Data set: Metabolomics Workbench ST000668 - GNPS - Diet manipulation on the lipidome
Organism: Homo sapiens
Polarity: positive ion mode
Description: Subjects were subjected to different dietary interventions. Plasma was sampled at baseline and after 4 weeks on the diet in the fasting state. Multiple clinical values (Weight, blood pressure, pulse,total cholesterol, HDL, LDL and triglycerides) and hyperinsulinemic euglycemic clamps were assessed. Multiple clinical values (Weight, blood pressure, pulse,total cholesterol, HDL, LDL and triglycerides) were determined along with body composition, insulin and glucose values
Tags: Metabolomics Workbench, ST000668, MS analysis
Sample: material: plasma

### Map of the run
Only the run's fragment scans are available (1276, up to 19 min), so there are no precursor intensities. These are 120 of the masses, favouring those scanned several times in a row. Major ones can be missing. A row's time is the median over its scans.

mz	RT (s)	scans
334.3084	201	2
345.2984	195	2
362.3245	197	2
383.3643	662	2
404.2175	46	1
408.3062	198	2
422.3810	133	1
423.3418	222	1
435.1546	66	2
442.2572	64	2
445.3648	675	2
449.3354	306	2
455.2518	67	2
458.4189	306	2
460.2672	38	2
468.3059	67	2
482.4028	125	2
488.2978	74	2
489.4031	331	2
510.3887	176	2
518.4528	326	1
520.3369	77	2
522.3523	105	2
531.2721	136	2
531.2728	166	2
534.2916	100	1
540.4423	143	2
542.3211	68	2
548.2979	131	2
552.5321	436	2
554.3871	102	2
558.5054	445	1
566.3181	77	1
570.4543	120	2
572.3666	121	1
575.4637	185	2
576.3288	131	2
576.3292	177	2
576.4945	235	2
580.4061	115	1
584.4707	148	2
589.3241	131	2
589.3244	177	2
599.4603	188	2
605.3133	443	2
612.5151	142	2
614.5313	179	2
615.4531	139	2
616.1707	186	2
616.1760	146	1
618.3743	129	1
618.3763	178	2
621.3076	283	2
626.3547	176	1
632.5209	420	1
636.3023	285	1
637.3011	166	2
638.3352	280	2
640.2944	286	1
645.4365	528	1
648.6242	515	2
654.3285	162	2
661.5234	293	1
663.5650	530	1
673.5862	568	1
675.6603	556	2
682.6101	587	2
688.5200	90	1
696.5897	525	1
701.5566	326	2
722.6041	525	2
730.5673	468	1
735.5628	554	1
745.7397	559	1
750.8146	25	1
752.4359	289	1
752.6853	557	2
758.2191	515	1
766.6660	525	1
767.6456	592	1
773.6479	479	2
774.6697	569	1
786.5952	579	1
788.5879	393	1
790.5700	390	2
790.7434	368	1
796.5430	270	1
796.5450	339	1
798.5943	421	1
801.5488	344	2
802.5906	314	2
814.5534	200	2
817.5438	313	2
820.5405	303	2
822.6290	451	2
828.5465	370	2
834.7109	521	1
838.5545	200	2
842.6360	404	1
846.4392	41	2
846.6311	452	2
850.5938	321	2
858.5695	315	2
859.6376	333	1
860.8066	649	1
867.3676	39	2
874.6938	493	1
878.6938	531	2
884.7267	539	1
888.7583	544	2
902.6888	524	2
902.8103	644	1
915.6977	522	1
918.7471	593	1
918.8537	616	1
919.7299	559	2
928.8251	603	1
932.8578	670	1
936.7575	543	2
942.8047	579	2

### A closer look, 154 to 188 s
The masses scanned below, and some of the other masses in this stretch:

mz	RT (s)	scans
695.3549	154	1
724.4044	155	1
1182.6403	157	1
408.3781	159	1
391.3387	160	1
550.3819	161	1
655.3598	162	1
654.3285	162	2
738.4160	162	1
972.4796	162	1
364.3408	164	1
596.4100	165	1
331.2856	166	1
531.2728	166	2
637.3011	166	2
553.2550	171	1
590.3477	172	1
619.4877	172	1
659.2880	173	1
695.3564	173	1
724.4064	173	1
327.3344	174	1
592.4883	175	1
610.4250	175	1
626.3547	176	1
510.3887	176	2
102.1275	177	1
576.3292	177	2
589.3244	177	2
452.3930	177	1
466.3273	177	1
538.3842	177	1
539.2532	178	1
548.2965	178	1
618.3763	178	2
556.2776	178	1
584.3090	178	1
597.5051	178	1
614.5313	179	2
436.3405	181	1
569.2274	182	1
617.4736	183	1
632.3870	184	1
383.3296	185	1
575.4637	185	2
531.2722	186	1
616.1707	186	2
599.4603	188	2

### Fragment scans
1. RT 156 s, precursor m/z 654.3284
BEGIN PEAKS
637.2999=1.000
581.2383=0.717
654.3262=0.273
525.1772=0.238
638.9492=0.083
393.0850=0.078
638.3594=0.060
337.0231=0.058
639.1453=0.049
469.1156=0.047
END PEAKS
Tentatively CC(C)(C)c1ccc(OP2(=O)OCC3(CO2)COP(=O)(Oc2ccc(C(C)(C)C)cc2C(C)(C)C)OC3)c(C(C)(C)C)c1 (C33H50O8P2, [M+NH4]+).
Fragment ions: 337.0231 C11H15O8P2+; 393.0850 C15H23O8P2+; 469.1156 C21H27O8P2+ (loss of C12H27N); 525.1772 C25H35O8P2+ (loss of C8H19N); 581.2383 C29H43O8P2+ (loss of C4H11N); 637.2999 C33H51O8P2+ (loss of NH3); 654.3262 precursor
Possible structures for C33H50O8P2 [M+NH4]+ (probability): CC(C)(C)c1ccc(OP2(=O)OCC3(CO2)COP(=O)(Oc2ccc(C(C)(C)C)cc2C(C)(C)C)OC3)c(C(C)(C)C)c1 (63%); other (37%)

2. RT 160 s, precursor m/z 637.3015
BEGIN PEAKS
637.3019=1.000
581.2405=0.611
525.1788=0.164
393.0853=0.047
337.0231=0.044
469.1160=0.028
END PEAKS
Appears at about the same time as scan 1, and together they fit one molecule, C33H50O8P2, as [M+NH4]+ there and [M+H]+ here. So this ion is probably C33H51O8P2+.
Fragment ions: 337.0231 C11H15O8P2+; 393.0853 C15H23O8P2+; 469.1160 C21H27O8P2+ (loss of C12H24); 525.1788 C25H35O8P2+ (loss of C8H16); 581.2405 C29H43O8P2+ (loss of C4H8); 637.3019 precursor

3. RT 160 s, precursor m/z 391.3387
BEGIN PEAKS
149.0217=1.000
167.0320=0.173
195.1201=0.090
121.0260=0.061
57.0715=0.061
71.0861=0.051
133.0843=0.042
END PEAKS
Ion formula probably C22H47O5+. Another ion of the same compound would help confirm this. Much of the strong signal is not assigned to this ion.

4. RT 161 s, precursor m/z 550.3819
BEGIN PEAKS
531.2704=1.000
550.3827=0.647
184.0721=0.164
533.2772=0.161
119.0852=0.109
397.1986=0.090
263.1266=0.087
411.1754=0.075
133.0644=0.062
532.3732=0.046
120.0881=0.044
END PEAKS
Ion formula probably C28H57NO7P+. Much of the strong signal is not assigned to this ion.

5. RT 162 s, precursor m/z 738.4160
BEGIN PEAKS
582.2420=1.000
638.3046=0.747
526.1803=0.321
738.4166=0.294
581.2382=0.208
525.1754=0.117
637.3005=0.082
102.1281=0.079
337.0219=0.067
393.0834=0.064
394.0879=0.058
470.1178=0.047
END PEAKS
By mass alone: 102.1281 C6H16N+. Candidate ion formulas, none certain: C42H60NO10+ 0.30. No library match.

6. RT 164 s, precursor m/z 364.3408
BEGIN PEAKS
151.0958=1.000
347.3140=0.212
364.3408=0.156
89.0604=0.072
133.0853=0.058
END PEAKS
[M+NH4]+ of C20H42O4; probably 2-[2-(2-tetradecoxyethoxy)ethoxy]ethanol, CCCCCCCCCCCCCCOCCOCCOCCO or a near isomer. Class: Organooxygen compounds.
Fragment ions: 151.0958 C6H15O4+; 347.3140 C20H43O4+ (loss of NH3); 364.3408 precursor

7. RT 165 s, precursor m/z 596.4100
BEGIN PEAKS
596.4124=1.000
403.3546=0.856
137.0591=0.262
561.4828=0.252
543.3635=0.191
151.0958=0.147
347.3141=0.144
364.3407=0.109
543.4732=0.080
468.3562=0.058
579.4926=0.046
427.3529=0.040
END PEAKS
C33H58NO8+; most likely C33H54O8 as [M+NH4]+. No structure assigned.
Fragment ions: 137.0591 C8H9O2+; 151.0958 C6H15O4+; 347.3141 C20H43O4+; 403.3546 C27H47O2+ (loss of C6H11NO6); 543.3635 C33H51O6+ (loss of 2 H2O + NH3); 596.4124 precursor

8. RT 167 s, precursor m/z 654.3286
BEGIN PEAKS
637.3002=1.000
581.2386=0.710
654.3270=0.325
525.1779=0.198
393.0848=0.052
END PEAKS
Tentatively CC(C)(C)c1ccc(OP2(=O)OCC3(CO2)COP(=O)(Oc2ccc(C(C)(C)C)cc2C(C)(C)C)OC3)c(C(C)(C)C)c1 (C33H50O8P2, [M+NH4]+).
Fragment ions: 393.0848 C15H23O8P2+; 525.1779 C25H35O8P2+ (loss of C8H19N); 581.2386 C29H43O8P2+ (loss of C4H11N); 637.3002 C33H51O8P2+ (loss of NH3); 654.3270 precursor
Possible structures for C33H50O8P2 [M+NH4]+ (probability): CC(C)(C)c1ccc(OP2(=O)OCC3(CO2)COP(=O)(Oc2ccc(C(C)(C)C)cc2C(C)(C)C)OC3)c(C(C)(C)C)c1 (63%); other (37%)

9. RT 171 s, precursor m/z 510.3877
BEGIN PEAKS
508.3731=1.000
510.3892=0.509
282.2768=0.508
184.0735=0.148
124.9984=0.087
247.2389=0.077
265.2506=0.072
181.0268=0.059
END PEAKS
Ion formula probably C26H57NO6P+. A better scan would help confirm this.

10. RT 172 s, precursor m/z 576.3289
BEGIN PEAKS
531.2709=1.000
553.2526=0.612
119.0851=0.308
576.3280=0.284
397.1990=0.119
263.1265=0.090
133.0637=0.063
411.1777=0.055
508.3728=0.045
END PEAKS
Losses from the precursor: C2H7N to 531.2709. By mass alone: 119.0851 C9H11+. No formula scored well. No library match.

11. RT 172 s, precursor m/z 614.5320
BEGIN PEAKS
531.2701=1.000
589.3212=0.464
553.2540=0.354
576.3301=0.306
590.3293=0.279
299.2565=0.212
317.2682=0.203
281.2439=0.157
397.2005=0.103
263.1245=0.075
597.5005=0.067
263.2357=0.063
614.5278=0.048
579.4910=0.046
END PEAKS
The ion is C36H72NO6+. A better scan would help confirm this. Much of the strong signal is not assigned to this ion.

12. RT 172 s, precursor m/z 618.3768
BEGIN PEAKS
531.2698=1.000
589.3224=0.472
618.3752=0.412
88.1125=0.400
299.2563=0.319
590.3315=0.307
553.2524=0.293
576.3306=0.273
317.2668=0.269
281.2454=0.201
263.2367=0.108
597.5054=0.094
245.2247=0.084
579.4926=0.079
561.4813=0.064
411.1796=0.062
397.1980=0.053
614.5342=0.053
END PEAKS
Losses from the precursor: C3H6 to 576.3306. By mass alone: 88.1125 C5H14N+. No formula scored well. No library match.

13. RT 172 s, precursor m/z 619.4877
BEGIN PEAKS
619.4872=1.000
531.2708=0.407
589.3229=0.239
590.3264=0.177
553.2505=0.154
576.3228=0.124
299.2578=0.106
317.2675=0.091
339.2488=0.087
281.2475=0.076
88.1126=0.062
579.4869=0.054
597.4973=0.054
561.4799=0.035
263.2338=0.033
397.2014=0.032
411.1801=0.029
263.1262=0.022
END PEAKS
Ion formula probably C36H68NaO6+. Another ion of the same compound would help confirm this.

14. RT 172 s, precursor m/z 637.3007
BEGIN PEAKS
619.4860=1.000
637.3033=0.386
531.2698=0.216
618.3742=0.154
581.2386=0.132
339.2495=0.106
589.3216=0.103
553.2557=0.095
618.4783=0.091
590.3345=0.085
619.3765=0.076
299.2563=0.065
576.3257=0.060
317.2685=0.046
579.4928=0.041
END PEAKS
This mass peaks at the same time as that of scan 1, and the two masses fit one molecule, C33H50O8P2, as [M+NH4]+ there and [M+H]+ here. The ion is then C33H51O8P2+.

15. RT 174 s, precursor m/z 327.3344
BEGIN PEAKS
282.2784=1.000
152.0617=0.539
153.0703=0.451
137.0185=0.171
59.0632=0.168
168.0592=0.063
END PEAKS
C20H43N2O+; most likely C20H42N2O as [M+H]+. No structure assigned.

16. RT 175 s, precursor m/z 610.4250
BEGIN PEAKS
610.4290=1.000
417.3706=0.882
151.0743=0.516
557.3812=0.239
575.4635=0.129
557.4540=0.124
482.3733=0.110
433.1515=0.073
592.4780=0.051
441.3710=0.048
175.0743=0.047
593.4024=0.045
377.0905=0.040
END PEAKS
C34H60NO8+; most likely C34H56O8 as [M+NH4]+. No structure assigned. Class: Prenol lipids.
Fragment ions: 151.0743 C9H11O2+; 175.0743 C11H11O2+; 417.3706 C28H49O2+ (loss of C6H11NO6); 441.3710 C30H49O2+ (loss of C4H11NO6); 482.3733 C32H50O3+•; 557.3812 C34H53O6+ (loss of 2 H2O + NH3); 593.4024 C34H57O8+ (loss of NH3); 610.4290 precursor
Possible structures for C34H56O8 [M+NH4]+ (probability): Cc1c(OC2OC(C(=O)O)C(O)C(O)C2O)cc2c(c1C)OC(C)(CCCC(C)CCCC(C)CCCC(C)C)CC2 (in silico) (19%); other (81%)

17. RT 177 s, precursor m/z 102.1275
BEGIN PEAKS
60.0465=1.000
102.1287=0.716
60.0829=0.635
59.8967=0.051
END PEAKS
Ion formula probably C6H16N+. Much of the strong signal is not assigned to this ion.

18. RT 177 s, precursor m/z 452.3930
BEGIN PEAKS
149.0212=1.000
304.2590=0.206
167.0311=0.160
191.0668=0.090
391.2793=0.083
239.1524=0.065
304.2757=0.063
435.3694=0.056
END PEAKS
Ion formula probably C24H54NO6+. A better scan would help confirm this. Much of the strong signal is not assigned to this ion.

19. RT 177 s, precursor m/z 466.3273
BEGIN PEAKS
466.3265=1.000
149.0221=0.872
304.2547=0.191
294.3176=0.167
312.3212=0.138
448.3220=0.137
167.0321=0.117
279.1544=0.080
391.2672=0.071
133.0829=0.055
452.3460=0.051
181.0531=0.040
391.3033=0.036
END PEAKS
The ion is C23H49NO6P+. A better scan would help confirm this.
Fragment ions: 149.0221 C8H5O3+; 466.3265 precursor

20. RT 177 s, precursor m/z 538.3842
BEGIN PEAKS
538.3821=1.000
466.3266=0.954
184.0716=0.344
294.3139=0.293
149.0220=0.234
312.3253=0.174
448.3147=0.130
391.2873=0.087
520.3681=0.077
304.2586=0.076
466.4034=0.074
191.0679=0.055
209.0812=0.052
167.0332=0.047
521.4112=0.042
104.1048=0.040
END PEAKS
Tentatively the lipid LPC 19:0 (C27H56NO7P, [M+H]+).
Fragment ions: 149.0220 C8H5O3+; 167.0332 C8H7O4+; 209.0812 C11H13O4+; 294.3139 C20H40N+; 312.3253 C20H42NO+; 466.3266 C23H49NO6P+ (loss of C4H8O); 538.3821 precursor

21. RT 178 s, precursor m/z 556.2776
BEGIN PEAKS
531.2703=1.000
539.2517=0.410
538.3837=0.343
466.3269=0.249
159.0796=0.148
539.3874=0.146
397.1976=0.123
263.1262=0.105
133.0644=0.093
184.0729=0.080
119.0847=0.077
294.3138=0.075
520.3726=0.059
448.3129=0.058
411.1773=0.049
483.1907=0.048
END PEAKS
Losses from the precursor: NH3 to 539.2517. By mass alone: 119.0847 C9H11+. No formula scored well. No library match.

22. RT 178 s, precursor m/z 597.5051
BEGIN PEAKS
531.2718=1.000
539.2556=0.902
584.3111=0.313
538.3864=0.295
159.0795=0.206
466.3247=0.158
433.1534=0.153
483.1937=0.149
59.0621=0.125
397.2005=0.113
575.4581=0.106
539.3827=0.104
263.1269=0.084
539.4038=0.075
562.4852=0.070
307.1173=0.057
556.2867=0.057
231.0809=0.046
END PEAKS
Ion formula probably C36H69O6+. Another ion of the same compound would help confirm this. Much of the strong signal is not assigned to this ion.

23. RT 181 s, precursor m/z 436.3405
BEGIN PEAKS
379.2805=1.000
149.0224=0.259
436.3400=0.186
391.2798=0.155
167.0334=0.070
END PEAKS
The ion is C26H46NO4+. A better scan would help confirm this. Much of the strong signal is not assigned to this ion.

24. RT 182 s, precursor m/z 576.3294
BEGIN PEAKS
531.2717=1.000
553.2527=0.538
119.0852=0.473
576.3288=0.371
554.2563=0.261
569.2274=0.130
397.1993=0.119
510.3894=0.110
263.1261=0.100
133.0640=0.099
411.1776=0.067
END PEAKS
Losses from the precursor: C2H7N to 531.2717. By mass alone: 119.0852 C9H11+. No formula scored well. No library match.

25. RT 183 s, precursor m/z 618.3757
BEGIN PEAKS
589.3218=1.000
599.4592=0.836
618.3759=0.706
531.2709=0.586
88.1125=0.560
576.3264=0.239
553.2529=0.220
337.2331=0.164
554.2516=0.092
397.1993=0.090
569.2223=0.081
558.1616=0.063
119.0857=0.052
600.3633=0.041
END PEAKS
By mass alone: 119.0857 C9H11+, 88.1125 C5H14N+. No formula scored well. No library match.

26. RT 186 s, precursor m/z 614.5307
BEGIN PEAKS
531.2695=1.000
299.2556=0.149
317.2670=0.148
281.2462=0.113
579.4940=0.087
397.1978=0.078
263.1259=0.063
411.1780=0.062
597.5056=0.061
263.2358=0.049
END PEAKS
Ion formula probably C36H72NO6+. Much of the strong signal is not assigned to this ion.

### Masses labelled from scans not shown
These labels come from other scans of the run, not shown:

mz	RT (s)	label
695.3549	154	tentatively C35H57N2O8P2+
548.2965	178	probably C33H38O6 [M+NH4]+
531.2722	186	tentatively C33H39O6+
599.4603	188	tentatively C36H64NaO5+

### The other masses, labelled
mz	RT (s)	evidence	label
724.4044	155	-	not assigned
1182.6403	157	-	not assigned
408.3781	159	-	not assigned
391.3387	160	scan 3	tentatively C22H47O5+ (the spectrum may be mixed)
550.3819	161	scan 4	tentatively C28H57NO7P+ (the spectrum may be mixed)
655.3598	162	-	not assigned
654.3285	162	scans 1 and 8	tentatively CC(C)(C)c1ccc(OP2(=O)OCC3(CO2)COP(=O)(Oc2ccc(C(C)(C)C)cc2C(C)(C)C)OC3)c(C(C)(C)C)c1, C33H50O8P2 [M+NH4]+, usually a lab contaminant
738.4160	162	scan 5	not assigned
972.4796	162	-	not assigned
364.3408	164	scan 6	likely 2-[2-(2-tetradecoxyethoxy)ethoxy]ethanol or an isomer, C20H42O4 [M+NH4]+, usually a lab contaminant
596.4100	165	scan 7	probably C33H54O8 [M+NH4]+
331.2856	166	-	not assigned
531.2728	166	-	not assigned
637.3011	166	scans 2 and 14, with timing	probably [M+H]+ of the molecule that gives 654.3285 (C33H50O8P2), usually a lab contaminant
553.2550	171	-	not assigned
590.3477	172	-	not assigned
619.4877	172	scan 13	tentatively C36H68NaO6+
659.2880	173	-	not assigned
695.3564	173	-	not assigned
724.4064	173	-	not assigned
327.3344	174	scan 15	probably C20H42N2O [M+H]+
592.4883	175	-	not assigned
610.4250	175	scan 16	probably C34H56O8 [M+NH4]+
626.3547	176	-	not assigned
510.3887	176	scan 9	tentatively C26H57NO6P+
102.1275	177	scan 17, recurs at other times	tentatively C6H16N+ (the spectrum may be mixed) (perhaps background, or a peak's tail)
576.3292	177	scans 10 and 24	not assigned
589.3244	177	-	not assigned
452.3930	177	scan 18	tentatively C24H54NO6+ (the spectrum may be mixed)
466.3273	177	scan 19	probably C23H49NO6P+
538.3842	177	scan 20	tentatively LPC 19:0, C27H56NO7P [M+H]+
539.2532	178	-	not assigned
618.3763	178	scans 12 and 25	not assigned
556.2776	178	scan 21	not assigned
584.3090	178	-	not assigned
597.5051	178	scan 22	tentatively C36H69O6+ (the spectrum may be mixed)
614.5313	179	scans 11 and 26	probably C36H72NO6+ (the spectrum may be mixed)
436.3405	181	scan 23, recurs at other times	probably C26H46NO4+ (the spectrum may be mixed) (perhaps background, or a peak's tail)
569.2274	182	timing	probably [M+K]+ of the molecule that gives 548.2965 (C33H38O6)
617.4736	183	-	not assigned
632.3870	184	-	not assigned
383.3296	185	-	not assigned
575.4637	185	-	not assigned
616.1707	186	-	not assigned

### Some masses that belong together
- At 162 s, 2 masses probably come from one molecule, tentatively CC(C)(C)c1ccc(OP2(=O)OCC3(CO2)COP(=O)(Oc2ccc(C(C)(C)C)cc2C(C)(C)C)OC3)c(C(C)(C)C)c1 (C33H50O8P2), usually a lab contaminant: 654.3285 [M+NH4]+ and 637.3011 [M+H]+.
- At 178 s, 2 masses probably come from one molecule, C33H38O6: 548.2965 [M+NH4]+ and 569.2274 [M+K]+.